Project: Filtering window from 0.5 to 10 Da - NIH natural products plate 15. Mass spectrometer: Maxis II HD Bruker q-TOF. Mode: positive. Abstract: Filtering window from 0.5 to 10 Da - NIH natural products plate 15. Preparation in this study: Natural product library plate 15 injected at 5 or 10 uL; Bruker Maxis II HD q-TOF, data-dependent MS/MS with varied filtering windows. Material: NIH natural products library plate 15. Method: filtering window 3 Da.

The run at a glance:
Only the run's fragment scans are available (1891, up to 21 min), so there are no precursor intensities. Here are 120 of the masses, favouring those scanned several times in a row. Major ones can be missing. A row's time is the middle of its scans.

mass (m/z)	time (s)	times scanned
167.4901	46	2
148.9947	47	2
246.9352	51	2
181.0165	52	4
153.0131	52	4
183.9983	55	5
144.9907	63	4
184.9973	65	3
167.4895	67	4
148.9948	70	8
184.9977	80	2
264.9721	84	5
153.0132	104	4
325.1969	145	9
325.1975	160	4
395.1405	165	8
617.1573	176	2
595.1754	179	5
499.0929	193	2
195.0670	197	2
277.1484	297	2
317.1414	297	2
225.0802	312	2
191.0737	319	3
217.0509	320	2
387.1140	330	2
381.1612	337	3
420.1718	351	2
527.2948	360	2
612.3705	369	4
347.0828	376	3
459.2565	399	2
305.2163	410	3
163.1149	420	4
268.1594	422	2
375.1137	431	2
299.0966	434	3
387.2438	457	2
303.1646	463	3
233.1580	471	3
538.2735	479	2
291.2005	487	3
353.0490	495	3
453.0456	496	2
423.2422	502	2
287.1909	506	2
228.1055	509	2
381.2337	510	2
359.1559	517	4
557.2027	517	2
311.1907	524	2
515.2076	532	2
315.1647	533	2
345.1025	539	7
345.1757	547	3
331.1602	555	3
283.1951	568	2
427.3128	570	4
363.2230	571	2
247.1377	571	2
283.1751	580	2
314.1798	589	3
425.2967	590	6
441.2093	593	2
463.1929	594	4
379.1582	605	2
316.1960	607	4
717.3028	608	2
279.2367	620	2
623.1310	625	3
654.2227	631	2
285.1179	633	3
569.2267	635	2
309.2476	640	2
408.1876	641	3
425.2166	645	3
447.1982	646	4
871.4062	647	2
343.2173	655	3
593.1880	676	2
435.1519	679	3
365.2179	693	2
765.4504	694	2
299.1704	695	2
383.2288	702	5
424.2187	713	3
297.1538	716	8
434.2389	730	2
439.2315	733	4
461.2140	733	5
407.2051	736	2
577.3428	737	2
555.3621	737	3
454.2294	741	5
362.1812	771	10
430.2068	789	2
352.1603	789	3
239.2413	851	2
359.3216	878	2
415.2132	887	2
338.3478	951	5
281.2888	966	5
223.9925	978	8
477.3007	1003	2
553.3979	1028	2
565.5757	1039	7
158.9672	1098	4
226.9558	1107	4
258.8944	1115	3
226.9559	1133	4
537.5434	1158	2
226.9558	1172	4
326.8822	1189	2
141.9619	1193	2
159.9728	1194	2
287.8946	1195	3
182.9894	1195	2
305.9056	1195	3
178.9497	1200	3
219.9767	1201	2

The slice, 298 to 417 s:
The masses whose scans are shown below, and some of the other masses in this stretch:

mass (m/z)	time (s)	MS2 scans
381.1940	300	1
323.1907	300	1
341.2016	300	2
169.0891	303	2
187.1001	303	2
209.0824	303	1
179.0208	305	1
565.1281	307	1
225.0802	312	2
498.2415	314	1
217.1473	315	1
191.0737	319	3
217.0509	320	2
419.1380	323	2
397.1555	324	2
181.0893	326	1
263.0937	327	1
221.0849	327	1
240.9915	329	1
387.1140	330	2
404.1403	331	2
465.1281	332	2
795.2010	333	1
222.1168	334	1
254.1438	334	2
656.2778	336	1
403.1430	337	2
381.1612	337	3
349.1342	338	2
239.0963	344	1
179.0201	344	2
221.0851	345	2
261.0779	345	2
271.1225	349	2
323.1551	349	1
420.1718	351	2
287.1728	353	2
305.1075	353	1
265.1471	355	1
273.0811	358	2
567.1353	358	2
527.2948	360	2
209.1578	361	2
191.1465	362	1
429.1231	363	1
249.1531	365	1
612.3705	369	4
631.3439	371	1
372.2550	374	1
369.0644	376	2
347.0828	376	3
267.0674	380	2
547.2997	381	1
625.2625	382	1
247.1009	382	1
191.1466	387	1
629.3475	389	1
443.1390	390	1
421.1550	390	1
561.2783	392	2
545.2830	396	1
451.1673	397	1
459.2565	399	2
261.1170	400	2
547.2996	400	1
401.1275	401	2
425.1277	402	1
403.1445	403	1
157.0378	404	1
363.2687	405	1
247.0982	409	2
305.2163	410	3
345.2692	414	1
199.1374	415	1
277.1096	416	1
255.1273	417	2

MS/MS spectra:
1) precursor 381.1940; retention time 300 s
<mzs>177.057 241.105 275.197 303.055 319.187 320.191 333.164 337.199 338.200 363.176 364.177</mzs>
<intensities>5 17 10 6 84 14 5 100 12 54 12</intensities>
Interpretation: Ion C18H30NaO7+, likely [M+Na]+ of C18H30O7; structure open. (p = 0.87).
Fragment ions: 241.105 C10H18NaO5+; 275.197 C16H28NaO2+; 319.187 C17H28NaO4+ (loss of CH2O3); 337.199 C17H30NaO5+ (loss of CO2); 363.176 C18H28NaO6+ (loss of H2O)
Possible structures for C18H30O7 [M+Na]+ (probability): 0.19 CC(=CC(=O)O)C=C(C)CC(C)(O)CCCCC(O)C(CO)C(=O)O; 0.11 CC(=CC(=O)O)C1OC1(C)CC(C)CCCCC(O)C(CO)C(=O)O; 0.06 CC(=CC(=O)O)C=C(C)CC(CO)CCCCC(O)C(CO)C(=O)O; 0.64 other

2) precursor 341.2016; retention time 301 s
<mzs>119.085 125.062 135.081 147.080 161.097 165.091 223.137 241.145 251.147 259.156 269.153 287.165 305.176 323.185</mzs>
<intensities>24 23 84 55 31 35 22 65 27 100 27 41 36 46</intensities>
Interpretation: Best ion formula, uncertain: C18H29O6+. (p = 0.66).
Fragment ions: 119.085 C9H11+; 135.081 C9H11O+; 147.080 C10H11O+; 161.097 C11H13O+; 165.091 C10H13O2+; 241.145 C13H21O4+; 259.156 C13H23O5+ (loss of C5H6O); 269.153 C18H21O2+; 287.165 C18H23O3+ (loss of 3 H2O); 305.176 C18H25O4+ (loss of 2 H2O); 323.185 C18H27O5+ (loss of H2O)

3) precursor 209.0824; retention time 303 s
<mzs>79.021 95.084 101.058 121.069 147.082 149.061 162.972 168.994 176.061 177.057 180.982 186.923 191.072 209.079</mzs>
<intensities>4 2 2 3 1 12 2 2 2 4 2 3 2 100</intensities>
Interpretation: Neutral losses: H2O to 191.072, C2H4O2 to 149.061. No confident formula. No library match.

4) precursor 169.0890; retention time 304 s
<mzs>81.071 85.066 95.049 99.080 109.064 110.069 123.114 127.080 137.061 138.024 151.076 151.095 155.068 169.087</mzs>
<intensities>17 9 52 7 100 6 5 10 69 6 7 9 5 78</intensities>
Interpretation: Ion C9H13O3+, likely [M+H]+ of C9H12O3; structure open. (p = 0.84).
Fragment ions: 81.071 C6H9+ (loss of C3H4O3); 85.066 C5H9O+ (loss of C4H4O2); 95.049 C6H7O+ (loss of C3H6O2); 99.080 C6H11O+ (loss of C3H2O2); 109.064 C7H9O+ (loss of C2H4O2); 137.061 C8H9O2+ (loss of CH4O); 151.076 C9H11O2+ (loss of H2O); 169.087 C9H13O3+ precursor

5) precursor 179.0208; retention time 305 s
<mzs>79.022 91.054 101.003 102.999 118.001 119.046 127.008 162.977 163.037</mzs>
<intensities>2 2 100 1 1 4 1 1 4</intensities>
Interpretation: Ion C4H5F2N4S+; neutral C4H4F2N4S, RDBE 4; structure open.

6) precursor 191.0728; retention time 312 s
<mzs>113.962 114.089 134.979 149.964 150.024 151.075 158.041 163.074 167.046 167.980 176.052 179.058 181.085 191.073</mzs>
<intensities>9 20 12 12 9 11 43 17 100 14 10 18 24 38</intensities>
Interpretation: Best ion formula, uncertain: C11H11O3+. A better scan would help confirm this. Some main peaks are unassigned, so the spectrum may be mixed.

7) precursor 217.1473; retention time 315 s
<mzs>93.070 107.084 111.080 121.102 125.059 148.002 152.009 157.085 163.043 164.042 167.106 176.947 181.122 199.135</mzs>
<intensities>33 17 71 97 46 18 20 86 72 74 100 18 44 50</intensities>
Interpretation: Neutral losses: H2O to 199.135. No confident formula. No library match.

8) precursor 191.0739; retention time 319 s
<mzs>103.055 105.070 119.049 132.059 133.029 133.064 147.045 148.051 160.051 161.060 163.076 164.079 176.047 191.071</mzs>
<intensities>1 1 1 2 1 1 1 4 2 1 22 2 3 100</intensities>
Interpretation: Composition C11H11O3+; not identified further. (p = 0.92).
Fragment ions: 161.060 C10H9O2+ (loss of CH2O); 163.076 C10H11O2+ (loss of CO); 191.071 C11H11O3+ precursor

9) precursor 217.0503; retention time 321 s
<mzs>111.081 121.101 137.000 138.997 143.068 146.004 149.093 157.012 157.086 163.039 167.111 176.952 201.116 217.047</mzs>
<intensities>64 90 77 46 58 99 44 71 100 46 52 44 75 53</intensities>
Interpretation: Best ion formula, uncertain: C10H10NaO4+. A better scan would help confirm this. Some main peaks are unassigned, so the spectrum may be mixed.

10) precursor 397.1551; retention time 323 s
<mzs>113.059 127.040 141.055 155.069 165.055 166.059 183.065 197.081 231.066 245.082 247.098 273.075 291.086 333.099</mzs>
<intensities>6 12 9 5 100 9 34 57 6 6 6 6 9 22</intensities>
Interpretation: Best ion formula, uncertain: C19H25O9+. Another ion of the same compound would help confirm this. (p = 0.53).
Fragment ions: 113.059 C6H9O2+; 127.040 C6H7O3+; 141.055 C7H9O3+; 165.055 C9H9O3+; 183.065 C9H11O4+; 197.081 C10H13O4+; 231.066 C13H11O4+; 245.082 C14H13O4+; 247.098 C14H15O4+; 291.086 C15H15O6+; 333.099 C17H17O7+

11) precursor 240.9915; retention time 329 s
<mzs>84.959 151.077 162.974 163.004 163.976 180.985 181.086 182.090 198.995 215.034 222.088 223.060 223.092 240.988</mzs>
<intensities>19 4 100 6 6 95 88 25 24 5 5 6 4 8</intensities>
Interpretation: Reads as inorganic or metal-containing ion. (p = 0.80)

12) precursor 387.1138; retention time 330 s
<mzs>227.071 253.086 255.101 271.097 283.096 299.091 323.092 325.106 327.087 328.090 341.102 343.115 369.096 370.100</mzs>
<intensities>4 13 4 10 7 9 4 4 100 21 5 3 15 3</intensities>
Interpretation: [M+H]+ of C20H18O8; a weak lead is COc1cc(C2=CC(=O)OC2CC(=O)O)c(OC)c(O)c1-c1ccc(O)cc1 or something close to it. (p = 0.60).
Fragment ions: 253.086 C16H13O3+; 255.101 C16H15O3+; 271.097 C16H15O4+; 283.096 C17H15O4+; 299.091 C17H15O5+ (loss of C3H4O3); 323.092 C19H15O5+ (loss of CH2O2 + H2O); 325.106 C19H17O5+ (loss of CH2O3); 327.087 C18H15O6+ (loss of C2H4O2); 341.102 C19H17O6+ (loss of CH2O2); 369.096 C20H17O7+ (loss of H2O)
Possible structures for C20H18O8 [M+H]+ (probability): 0.18 COc1cc(C2=CC(=O)OC2CC(=O)O)c(OC)c(O)c1-c1ccc(O)cc1; 0.82 other

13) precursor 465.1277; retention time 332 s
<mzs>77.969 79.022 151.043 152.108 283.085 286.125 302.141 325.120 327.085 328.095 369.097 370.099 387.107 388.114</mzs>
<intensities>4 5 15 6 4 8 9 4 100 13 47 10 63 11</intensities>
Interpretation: Small ions: 152.108 C9H14NO+. Formula candidates: C20H25N4O5S2+, score 0.10. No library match.

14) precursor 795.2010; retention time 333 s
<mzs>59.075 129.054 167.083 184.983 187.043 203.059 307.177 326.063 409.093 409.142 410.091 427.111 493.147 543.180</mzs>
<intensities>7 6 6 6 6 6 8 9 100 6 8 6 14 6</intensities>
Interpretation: Appears at about the same time as scan 12, and the two masses fit one molecule, C20H18O8, as [M+H]+ there and [2M+Na]+ here. That would make the ion C40H36NaO16+.
Fragment ions: 129.054 C6H9O3+

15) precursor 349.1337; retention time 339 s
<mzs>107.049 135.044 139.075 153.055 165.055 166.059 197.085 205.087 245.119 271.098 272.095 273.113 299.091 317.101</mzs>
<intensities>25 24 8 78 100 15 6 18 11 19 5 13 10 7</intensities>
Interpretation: Ion C18H21O7+, likely [M+H]+ of C18H20O7; structure open. (p = 0.95).
Fragment ions: 107.049 C7H7O+; 135.044 C8H7O2+; 139.075 C8H11O2+; 153.055 C8H9O3+; 165.055 C9H9O3+; 205.087 C12H13O3+; 245.119 C15H17O3+; 271.098 C16H15O4+ (loss of C2H6O3); 273.113 C16H17O4+ (loss of C2H4O3); 299.091 C17H15O5+; 317.101 C17H17O6+ (loss of CH4O)
Possible structures (probability): 0.06 COC1(C)C(O)C(=O)C(C)=C2Oc3c(C)c(O)cc(C)c3C(=O)OC21 as [M+H]+; 0.05 Roseopurpurin A, COC1(C)C(O)C(O)=C(C)C(=O)C1Oc1c(C)c(O)cc(C)c1C(=O)O as [M+H-H2O]+; 0.05 Roseopurpurin C, COC1(C)C(O)C(=O)C(C)=C2OC(=O)c3c(C)cc(O)c(C)c3OC21 as [M+H]+; 0.84 other

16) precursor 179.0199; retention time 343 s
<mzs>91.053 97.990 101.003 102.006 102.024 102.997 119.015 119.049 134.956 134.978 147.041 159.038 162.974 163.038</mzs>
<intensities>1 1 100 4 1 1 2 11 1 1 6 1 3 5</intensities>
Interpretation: Composition C4H12NaO2S2+; not identified further. (p = 0.93).
Fragment ions: 101.003 C2H6NaOS+ (loss of C2H6OS)

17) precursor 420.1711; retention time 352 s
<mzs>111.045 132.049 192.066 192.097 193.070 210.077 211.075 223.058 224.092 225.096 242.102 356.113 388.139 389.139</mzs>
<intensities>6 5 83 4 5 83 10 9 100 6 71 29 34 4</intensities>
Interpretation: Ion C21H26NO8+, likely [M+H]+ of C21H25NO8; structure open. (p = 0.98). Likely class: Benzene and substituted derivatives.
Fragment ions: 111.045 C6H7O2+; 192.066 C10H10NO3+; 210.077 C10H12NO4+; 211.075 C14H11O2+; 224.092 C11H14NO4+; 242.102 C11H16NO5+; 356.113 C19H18NO6+; 388.139 C20H22NO7+ (loss of CH4O)
Possible structures for C21H25NO8 [M+H]+ (probability): 0.11 COC(=O)C1=C(C)N=C(C)C(C(=O)OC)C1c1cc(C(=O)OC)c(OC)cc1OC; 0.89 other

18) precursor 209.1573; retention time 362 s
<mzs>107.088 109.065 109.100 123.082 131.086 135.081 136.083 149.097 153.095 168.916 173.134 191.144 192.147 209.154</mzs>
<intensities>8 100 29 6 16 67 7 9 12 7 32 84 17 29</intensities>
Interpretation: Composition C13H21O2+; not identified further. (p = 0.92).
Fragment ions: 109.065 C7H9O+; 131.086 C10H11+; 135.081 C9H11O+ (loss of C4H10O); 149.097 C10H13O+ (loss of C3H8O); 173.134 C13H17+ (loss of 2 H2O); 191.144 C13H19O+ (loss of H2O); 209.154 C13H21O2+ precursor

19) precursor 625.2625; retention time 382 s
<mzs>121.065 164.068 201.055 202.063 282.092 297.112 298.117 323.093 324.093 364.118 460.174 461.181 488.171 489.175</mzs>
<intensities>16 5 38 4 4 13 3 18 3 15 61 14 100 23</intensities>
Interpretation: Ion C36H37N2O8+, likely [M+H]+ of C36H36N2O8; structure open. (p = 0.98).
Fragment ions: 121.065 C8H9O+; 201.055 C12H9O3+; 297.112 C18H17O4+; 323.093 C19H15O5+; 364.118 C21H18NO5+; 488.171 C28H26NO7+
Possible structures for C36H36N2O8 [M+H]+ (probability): 0.11 Cannabisin D, COc1cc(C2c3cc(O)c(OC)cc3C=C(C(=O)NCCc3ccc(O)cc3)C2C(=O)NCCc2ccc(O)cc2)ccc1O; 0.05 COc1cc(C2c3cc(O)c(OC)cc3C(=CC(=O)NCCc3ccc(O)cc3)C2C(=O)NCCc2ccc(O)cc2)ccc1O; 0.03 Grossamide or its isomer, COc1cc(C2Oc3c(OC)cc(C=CC(=O)NCCc4ccc(O)cc4)cc3C2C(=O)NCCc2ccc(O)cc2)ccc1O; 0.03 COc1cc(C=C(C(=O)NCCc2ccc(O)cc2)C(=Cc2ccc(O)c(OC)c2)C(=O)NCCc2ccc(O)cc2)ccc1O; 0.78 other

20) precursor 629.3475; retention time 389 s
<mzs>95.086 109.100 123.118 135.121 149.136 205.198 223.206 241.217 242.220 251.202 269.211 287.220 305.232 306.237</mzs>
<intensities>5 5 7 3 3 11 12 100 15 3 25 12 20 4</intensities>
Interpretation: Small ions: 123.118 C9H15+, 95.086 C7H11+. No confident formula. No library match.

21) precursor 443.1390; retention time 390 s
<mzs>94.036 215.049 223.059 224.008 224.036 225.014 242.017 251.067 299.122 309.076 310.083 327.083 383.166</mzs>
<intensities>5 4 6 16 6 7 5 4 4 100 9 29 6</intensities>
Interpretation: Formula candidates: C22H24N2O6P+, score 0.23. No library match.

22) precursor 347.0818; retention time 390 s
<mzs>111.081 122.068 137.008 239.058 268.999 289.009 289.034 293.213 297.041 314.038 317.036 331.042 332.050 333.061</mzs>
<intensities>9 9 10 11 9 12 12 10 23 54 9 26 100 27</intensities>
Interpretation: Small ions: 111.081 C7H11O+. No confident formula. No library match.

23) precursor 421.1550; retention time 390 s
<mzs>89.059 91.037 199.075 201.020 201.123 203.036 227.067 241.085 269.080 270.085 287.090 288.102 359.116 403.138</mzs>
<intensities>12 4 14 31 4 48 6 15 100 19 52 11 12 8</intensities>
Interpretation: Best ion formula, uncertain: C21H25O9+. A better scan would help confirm this. (p = 0.70).
Fragment ions: 89.059 C4H9O2+; 199.075 C13H11O2+; 203.036 C11H7O4+; 241.085 C15H13O3+; 269.080 C16H13O4+; 287.090 C16H15O5+; 403.138 C21H23O8+ (loss of H2O)

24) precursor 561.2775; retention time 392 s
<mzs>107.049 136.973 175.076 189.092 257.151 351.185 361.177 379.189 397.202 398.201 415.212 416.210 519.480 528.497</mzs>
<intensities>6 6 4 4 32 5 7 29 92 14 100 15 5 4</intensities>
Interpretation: Ion C30H41O10+, likely [M+H]+ of C30H40O10; structure open. (p = 0.90). Likely class: Steroids and steroid derivatives.
Fragment ions: 107.049 C7H7O+; 175.076 C11H11O2+; 189.092 C12H13O2+; 379.189 C24H27O4+; 397.202 C24H29O5+; 415.212 C24H31O6+

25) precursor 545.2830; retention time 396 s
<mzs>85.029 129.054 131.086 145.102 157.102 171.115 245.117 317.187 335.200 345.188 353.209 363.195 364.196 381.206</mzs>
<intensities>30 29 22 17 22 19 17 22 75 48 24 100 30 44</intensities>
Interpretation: Small ions: 157.102 C12H13+, 145.102 C11H13+, 131.086 C10H11+, 85.029 C4H5O2+. No confident formula. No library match.

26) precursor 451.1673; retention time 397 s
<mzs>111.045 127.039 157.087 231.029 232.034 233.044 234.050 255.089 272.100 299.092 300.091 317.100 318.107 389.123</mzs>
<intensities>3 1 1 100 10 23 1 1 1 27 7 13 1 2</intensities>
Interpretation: Formula candidates: C20H27N4O6S+, score 0.12. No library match.

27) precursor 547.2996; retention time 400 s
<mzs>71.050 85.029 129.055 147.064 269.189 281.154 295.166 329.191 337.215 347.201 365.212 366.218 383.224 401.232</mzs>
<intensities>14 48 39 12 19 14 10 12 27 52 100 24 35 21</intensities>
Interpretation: Small ions: 85.029 C4H5O2+. No confident formula. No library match.

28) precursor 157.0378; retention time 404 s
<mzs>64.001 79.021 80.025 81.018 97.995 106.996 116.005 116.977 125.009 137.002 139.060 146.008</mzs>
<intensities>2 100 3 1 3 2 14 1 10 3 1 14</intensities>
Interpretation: Composition C4H13O2S2+; not identified further. (p = 0.97).
Fragment ions: 79.021 C2H7OS+ (loss of C2H6OS); 125.009 C3H9OS2+ (loss of CH4O)

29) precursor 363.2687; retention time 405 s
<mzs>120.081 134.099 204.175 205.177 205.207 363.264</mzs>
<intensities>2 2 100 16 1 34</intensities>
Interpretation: Ion C21H35N2O3+, likely [M+H]+ of C21H34N2O3; structure open. (p = 0.99). Likely class: Carboxylic acids and derivatives.
Fragment ions: 204.175 C14H22N+; 363.264 C21H35N2O3+ precursor
Possible structures for C21H34N2O3 [M+H]+ (probability): 0.12 CCCCCCNC(Cc1ccccc1)C(=O)NC(CC(C)C)C(=O)O (in silico); 0.88 other

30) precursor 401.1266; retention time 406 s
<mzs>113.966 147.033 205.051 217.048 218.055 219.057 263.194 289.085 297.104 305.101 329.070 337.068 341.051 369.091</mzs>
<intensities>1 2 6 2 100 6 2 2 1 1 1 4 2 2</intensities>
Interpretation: Best ion formula, uncertain: C19H22NaO8+. A better scan would help confirm this. (p = 0.84).
Fragment ions: 205.051 C11H9O4+

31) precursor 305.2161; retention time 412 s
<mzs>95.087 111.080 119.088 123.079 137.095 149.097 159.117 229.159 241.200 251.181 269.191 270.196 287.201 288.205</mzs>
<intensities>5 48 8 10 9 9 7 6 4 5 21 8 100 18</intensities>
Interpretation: Best ion formula, uncertain: C19H29O3+. (p = 0.80).
Fragment ions: 111.080 C7H11O+; 149.097 C10H13O+; 159.117 C12H15+; 229.159 C16H21O+ (loss of C3H8O2); 251.181 C19H23+ (loss of 3 H2O); 269.191 C19H25O+ (loss of 2 H2O); 287.201 C19H27O2+ (loss of H2O)

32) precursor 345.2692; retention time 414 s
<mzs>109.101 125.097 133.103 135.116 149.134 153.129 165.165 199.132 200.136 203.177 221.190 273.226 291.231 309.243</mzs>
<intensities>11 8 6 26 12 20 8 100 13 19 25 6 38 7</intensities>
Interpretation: Small ions: 165.165 C12H21+, 153.129 C10H17O+, 133.103 C10H13+, 125.097 C8H13O+. No confident formula. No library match.

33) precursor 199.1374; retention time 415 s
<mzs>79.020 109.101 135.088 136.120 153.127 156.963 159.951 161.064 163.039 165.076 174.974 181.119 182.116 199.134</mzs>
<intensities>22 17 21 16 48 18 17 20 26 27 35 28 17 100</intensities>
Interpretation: No confident formula. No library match.

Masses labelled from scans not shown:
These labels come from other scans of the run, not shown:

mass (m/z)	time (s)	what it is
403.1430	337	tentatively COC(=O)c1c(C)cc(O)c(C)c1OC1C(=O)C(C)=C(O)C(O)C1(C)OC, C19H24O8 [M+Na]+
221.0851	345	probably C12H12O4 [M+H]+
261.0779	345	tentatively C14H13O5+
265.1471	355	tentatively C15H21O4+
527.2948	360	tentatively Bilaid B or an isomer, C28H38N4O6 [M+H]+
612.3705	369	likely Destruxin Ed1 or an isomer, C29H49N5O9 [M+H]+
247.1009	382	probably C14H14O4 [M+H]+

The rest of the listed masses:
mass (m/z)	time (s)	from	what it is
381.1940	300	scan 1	probably C18H30O7 [M+Na]+
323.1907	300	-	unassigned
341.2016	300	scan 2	tentatively C18H29O6+
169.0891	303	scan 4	probably C9H12O3 [M+H]+
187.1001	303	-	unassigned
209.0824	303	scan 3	unassigned
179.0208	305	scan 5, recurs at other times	C4H5F2N4S+ (perhaps background, or a peak's tail)
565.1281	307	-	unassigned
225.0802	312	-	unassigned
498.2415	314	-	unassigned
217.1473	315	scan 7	unassigned
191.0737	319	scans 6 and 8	tentatively C11H11O3+ (the spectrum may be mixed)
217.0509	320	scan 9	tentatively C10H10NaO4+ (the spectrum may be mixed)
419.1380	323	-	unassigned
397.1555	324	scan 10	tentatively C19H25O9+
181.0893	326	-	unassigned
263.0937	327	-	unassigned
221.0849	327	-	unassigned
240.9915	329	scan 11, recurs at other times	probably an inorganic or metal-containing ion (perhaps background, or a peak's tail)
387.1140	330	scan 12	tentatively COc1cc(C2=CC(=O)OC2CC(=O)O)c(OC)c(O)c1-c1ccc(O)cc1 or an isomer, C20H18O8 [M+H]+
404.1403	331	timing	probably [M+NH4]+ of the molecule that gives 387.1140 (C20H18O8)
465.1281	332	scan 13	unassigned
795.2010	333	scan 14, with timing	probably [2M+Na]+ of the molecule that gives 387.1140 (C20H18O8)
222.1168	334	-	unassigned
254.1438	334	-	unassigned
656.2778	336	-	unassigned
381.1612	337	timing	probably [M+H]+ of the molecule that gives 403.1430 (C19H24O8)
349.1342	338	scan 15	probably C18H20O7 [M+H]+
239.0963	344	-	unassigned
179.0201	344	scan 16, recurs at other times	C4H12NaO2S2+ (perhaps background, or a peak's tail)
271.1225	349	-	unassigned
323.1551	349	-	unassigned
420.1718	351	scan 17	probably C21H25NO8 [M+H]+
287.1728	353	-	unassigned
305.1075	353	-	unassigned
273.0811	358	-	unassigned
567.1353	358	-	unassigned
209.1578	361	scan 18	C13H21O2+
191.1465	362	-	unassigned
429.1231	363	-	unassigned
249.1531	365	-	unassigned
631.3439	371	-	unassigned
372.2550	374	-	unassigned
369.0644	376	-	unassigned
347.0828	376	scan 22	unassigned
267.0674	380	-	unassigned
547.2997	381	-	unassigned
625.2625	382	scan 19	probably C36H36N2O8 [M+H]+
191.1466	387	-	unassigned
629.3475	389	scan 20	unassigned
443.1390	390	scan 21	unassigned
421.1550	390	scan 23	tentatively C21H25O9+
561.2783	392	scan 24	probably C30H40O10 [M+H]+
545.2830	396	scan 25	unassigned
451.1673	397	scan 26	unassigned
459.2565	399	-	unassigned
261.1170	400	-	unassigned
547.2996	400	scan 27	unassigned
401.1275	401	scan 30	tentatively C19H22NaO8+
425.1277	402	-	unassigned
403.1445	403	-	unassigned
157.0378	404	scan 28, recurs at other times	C4H13O2S2+ (perhaps background, or a peak's tail)
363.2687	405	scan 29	probably C21H34N2O3 [M+H]+
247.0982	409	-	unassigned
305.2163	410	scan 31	tentatively C19H29O3+
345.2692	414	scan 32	unassigned
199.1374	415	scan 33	unassigned
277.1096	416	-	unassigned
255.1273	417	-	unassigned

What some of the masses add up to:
- At 330 s, 3 masses probably come from one molecule, tentatively COc1cc(C2=CC(=O)OC2CC(=O)O)c(OC)c(O)c1-c1ccc(O)cc1 or an isomer (C20H18O8): 387.1140 [M+H]+, 404.1403 [M+NH4]+ and 795.2010 [2M+Na]+.
- At 337 s, 2 masses probably come from one molecule, tentatively COC(=O)c1c(C)cc(O)c(C)c1OC1C(=O)C(C)=C(O)C(O)C1(C)OC (C19H24O8): 403.1430 [M+Na]+ and 381.1612 [M+H]+.